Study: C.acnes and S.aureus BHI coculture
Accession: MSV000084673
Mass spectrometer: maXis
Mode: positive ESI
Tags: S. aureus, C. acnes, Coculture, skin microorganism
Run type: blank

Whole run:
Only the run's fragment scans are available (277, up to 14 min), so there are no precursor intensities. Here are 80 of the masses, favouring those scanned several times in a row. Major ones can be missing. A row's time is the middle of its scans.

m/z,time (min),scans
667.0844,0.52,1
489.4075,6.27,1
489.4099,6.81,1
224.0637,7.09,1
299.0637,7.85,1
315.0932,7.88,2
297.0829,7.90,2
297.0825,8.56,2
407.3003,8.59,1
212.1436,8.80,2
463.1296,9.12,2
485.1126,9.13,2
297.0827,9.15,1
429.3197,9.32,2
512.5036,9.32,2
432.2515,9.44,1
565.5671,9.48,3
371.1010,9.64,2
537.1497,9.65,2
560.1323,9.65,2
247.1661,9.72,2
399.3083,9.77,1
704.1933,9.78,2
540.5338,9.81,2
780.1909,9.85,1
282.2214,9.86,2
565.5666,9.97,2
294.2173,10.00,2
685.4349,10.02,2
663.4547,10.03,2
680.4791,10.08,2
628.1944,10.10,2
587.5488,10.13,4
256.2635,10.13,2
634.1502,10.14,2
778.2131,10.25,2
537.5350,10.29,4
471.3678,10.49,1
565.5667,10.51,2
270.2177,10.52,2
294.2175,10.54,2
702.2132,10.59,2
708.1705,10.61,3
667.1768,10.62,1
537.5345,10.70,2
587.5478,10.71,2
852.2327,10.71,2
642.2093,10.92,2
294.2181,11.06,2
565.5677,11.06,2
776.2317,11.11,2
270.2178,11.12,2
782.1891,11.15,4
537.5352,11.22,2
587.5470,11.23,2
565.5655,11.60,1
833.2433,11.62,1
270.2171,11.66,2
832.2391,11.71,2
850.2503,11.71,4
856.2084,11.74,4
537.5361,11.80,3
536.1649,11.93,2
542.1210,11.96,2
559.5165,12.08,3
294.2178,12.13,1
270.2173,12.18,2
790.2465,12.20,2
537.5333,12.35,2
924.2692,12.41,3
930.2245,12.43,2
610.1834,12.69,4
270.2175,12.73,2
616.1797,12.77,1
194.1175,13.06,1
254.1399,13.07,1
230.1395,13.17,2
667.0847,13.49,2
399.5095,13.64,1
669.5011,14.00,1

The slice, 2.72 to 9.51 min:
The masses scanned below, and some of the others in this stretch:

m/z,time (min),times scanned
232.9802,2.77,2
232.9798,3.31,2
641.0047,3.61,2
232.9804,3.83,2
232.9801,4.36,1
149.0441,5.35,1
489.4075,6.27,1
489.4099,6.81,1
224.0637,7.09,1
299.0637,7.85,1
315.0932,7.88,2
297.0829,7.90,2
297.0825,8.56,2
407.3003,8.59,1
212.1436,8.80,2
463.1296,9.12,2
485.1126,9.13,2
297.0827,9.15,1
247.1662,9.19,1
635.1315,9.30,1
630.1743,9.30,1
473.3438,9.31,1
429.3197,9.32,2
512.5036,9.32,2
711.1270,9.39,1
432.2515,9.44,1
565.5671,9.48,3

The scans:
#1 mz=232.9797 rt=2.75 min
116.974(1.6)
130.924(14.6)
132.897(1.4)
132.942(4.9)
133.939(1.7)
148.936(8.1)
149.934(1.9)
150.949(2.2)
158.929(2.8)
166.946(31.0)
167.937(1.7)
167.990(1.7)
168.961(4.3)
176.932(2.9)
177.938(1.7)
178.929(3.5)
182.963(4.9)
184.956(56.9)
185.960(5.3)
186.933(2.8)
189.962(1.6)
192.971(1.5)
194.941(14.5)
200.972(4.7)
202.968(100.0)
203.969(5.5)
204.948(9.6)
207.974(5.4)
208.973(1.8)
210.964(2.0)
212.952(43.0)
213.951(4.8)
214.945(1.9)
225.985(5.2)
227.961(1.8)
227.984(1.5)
Reads as inorganic or metal-containing ion.

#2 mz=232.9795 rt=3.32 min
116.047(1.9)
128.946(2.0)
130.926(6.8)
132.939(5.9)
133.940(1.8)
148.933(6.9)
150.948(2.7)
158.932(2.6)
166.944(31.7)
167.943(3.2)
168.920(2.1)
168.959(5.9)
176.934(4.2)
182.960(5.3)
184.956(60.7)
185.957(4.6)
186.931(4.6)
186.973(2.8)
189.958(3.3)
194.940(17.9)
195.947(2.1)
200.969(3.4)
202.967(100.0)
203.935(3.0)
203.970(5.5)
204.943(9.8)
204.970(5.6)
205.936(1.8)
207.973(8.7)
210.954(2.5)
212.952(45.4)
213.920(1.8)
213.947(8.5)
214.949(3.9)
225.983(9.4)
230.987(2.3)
Reads as inorganic or metal-containing ion.

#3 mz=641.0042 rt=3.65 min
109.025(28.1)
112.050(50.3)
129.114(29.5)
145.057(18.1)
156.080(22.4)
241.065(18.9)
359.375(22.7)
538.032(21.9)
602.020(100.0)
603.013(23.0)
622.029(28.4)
By mass alone: 156.080 C11H10N+, 112.050 C4H6N3O+. No formula scored well. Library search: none.

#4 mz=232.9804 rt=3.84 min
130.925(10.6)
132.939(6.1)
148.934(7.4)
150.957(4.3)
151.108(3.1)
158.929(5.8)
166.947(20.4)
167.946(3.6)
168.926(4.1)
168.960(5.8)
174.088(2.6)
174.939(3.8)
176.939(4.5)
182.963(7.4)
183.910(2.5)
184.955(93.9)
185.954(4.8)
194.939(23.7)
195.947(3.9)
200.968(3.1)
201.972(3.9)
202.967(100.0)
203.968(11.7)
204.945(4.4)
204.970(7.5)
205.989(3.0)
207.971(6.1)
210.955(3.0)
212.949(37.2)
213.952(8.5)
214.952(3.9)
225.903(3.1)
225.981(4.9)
Reads as inorganic or metal-containing ion.

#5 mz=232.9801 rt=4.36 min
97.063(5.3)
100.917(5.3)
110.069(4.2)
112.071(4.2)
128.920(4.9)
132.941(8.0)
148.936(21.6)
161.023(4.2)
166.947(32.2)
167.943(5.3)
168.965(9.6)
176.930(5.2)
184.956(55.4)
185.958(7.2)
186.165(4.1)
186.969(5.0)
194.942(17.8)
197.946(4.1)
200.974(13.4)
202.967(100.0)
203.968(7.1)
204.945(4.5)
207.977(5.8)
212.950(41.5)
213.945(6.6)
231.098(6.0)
Reads as inorganic or metal-containing ion.

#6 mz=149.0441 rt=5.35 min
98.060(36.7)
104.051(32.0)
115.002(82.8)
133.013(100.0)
Ion C5H9O5+, likely [M+H]+ of C5H8O5; structure open.
Peak formulas, by exact mass:
- 133.013 C4H5O5+ (loss of CH4)
- 115.002 C4H3O4+
Structure candidates for C5H8O5 [M+H]+, most likely first:
- Ribono-1,4-lactone, O=C1OC(CO)C(O)C1O, p=29%
- 3-(hydroxymethyl)-2,6-dioxabicyclo[3.1.0]hexane-4,5-diol, OCC1OC2OC2(O)C1O, p=3%
- 2,4-dihydroxy-5-(hydroxymethyl)oxolan-3-one, O=C1C(O)OC(CO)C1O, p=3%
- other, p=65%

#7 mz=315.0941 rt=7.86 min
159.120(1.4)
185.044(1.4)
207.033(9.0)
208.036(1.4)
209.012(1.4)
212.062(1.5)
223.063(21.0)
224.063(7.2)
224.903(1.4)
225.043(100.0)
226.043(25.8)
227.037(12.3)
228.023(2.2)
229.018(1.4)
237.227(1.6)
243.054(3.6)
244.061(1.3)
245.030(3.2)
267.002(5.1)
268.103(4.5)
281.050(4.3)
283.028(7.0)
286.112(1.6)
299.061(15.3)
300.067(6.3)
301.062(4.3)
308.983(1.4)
Reads as siloxane background ion.

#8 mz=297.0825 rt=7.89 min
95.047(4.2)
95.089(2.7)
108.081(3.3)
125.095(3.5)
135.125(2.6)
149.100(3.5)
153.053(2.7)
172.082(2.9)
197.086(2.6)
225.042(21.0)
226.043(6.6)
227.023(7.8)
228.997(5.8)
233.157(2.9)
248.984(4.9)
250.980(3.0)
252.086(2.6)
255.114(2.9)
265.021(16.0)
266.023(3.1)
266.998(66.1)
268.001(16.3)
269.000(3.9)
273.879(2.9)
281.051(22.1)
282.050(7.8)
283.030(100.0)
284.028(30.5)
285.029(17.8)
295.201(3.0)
Tentative composition C11H13N4O6+. This ion alone may not settle the call. Much of the strong signal is not assigned to this ion.

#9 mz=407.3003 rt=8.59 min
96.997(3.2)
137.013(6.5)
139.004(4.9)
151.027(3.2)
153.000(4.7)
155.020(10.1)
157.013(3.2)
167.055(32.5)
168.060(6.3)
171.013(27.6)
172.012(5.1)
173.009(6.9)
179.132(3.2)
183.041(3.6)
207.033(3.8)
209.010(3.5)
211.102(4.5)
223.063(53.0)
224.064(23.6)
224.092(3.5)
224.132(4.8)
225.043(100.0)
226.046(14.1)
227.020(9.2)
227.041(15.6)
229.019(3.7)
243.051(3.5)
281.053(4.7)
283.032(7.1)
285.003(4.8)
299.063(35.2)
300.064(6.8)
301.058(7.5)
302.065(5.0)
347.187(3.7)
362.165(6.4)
Reads as siloxane background ion.

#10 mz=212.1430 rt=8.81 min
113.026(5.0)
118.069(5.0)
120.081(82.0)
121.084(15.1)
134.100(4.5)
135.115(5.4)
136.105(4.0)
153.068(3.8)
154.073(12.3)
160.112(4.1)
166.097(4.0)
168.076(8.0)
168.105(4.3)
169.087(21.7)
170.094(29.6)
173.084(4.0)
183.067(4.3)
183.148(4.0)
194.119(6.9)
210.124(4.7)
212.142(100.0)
Ion C15H18N+, likely [M+H]+ of C15H17N; structure open. A better scan would help confirm this.
Peak formulas, by exact mass:
- 212.142 C15H18N+ (precursor)
- 135.115 C10H15+ (loss of C5H3N)
- 120.081 C8H10N+ (loss of C7H8)
Structure candidates for C15H17N [M+H]+, most likely first:
- N-phenyl-4-propan-2-ylaniline, CC(C)c1ccc(Nc2ccccc2)cc1, p=48%
- other, p=52%

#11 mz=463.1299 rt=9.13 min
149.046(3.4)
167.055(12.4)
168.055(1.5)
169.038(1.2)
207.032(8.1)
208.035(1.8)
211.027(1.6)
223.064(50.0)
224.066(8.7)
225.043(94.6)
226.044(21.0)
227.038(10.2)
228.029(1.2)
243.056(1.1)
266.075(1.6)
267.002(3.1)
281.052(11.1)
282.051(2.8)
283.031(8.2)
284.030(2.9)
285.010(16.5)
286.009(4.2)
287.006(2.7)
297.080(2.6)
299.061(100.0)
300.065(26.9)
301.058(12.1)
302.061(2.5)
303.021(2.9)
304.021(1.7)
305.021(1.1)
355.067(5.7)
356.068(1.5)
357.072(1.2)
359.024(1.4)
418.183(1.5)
No formula scored well. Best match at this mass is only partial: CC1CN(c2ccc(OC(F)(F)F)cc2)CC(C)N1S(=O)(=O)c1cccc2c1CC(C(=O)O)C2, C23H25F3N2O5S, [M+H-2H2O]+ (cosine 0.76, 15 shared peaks).

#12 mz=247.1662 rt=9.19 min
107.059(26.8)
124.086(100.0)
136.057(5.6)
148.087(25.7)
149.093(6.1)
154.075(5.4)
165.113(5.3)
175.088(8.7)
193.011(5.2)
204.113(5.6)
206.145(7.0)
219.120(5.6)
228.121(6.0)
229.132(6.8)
Tentative composition C12H19N6+.
Peak formulas, by exact mass:
- 165.113 C8H13N4+ (loss of C4H6N2)
- 148.087 C8H10N3+ (loss of C4H9N3)
- 124.086 C6H10N3+ (loss of C6H9N3)
- 107.059 C6H7N2+ (loss of C6H12N4)

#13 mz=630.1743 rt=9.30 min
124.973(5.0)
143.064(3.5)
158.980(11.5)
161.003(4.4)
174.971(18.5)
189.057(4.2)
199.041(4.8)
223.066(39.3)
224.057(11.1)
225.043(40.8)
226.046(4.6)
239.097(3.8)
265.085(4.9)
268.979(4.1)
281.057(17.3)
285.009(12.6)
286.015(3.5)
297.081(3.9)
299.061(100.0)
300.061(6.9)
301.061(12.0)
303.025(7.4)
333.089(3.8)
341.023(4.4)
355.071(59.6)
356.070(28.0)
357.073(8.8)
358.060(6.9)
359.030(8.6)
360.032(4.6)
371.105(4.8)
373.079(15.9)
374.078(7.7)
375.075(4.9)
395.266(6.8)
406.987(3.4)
Reads as siloxane background ion.

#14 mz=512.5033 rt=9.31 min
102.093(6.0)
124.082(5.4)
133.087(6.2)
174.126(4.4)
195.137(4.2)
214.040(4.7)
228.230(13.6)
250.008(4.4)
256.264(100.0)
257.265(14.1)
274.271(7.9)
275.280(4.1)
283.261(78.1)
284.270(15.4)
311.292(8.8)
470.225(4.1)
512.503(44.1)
Composition C32H66NO3+; not identified further. A better scan would help confirm this.

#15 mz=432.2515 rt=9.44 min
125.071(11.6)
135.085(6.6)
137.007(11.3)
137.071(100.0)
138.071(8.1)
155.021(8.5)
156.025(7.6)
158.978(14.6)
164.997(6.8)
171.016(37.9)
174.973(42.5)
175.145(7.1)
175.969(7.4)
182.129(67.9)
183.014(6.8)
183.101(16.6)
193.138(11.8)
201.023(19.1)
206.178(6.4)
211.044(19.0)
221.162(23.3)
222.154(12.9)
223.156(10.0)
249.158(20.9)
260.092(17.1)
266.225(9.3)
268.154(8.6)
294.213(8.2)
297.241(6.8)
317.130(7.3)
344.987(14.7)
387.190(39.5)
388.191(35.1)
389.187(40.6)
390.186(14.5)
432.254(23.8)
By mass alone: 137.071 C7H9N2O+, 125.071 C6H9N2O+. No formula scored well. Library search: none.

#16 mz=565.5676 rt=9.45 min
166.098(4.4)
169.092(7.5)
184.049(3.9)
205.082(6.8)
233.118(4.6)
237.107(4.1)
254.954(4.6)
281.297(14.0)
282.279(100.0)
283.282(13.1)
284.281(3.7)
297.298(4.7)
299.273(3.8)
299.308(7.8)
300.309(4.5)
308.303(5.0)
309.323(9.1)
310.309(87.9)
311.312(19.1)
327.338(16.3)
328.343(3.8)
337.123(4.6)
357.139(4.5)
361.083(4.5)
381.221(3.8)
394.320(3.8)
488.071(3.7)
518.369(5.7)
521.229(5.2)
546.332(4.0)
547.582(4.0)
Tentatively N-[2-(hexadecanoylamino)ethyl]octadecanamide, CCCCCCCCCCCCCCCCCC(=O)NCCNC(=O)CCCCCCCCCCCCCCC or a related isomer (C36H72N2O2, [M+H]+). A better scan would help confirm this.
Peak formulas, by exact mass:
- 310.309 C20H40NO+
- 282.279 C18H36NO+

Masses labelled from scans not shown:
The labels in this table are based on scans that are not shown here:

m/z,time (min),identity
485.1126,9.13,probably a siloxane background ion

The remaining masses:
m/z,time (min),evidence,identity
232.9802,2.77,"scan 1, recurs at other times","probably an inorganic or metal-containing ion (perhaps background, or a peak's tail)"
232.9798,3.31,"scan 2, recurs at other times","probably an inorganic or metal-containing ion (perhaps background, or a peak's tail)"
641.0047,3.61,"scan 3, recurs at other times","no label (perhaps background, or a peak's tail)"
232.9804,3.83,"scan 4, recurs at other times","probably an inorganic or metal-containing ion (perhaps background, or a peak's tail)"
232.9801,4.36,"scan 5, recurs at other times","probably an inorganic or metal-containing ion (perhaps background, or a peak's tail)"
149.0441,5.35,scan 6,probably C5H8O5 [M+H]+
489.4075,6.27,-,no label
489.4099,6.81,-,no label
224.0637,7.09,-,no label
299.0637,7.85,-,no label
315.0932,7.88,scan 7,probably a siloxane background ion
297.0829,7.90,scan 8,tentatively C11H13N4O6+ (the spectrum may be mixed)
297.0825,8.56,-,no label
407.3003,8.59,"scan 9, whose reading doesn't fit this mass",no label
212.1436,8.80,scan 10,probably C15H17N [M+H]+
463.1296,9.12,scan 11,no label
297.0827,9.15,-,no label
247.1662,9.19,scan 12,tentatively C12H19N6+
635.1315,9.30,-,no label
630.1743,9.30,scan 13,probably a siloxane background ion
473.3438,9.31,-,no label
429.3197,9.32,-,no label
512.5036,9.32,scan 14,probably C32H66NO3+
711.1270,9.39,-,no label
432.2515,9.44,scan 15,no label
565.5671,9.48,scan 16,"tentatively N-[2-(hexadecanoylamino)ethyl]octadecanamide or an isomer, C36H72N2O2 [M+H]+, usually a lab contaminant"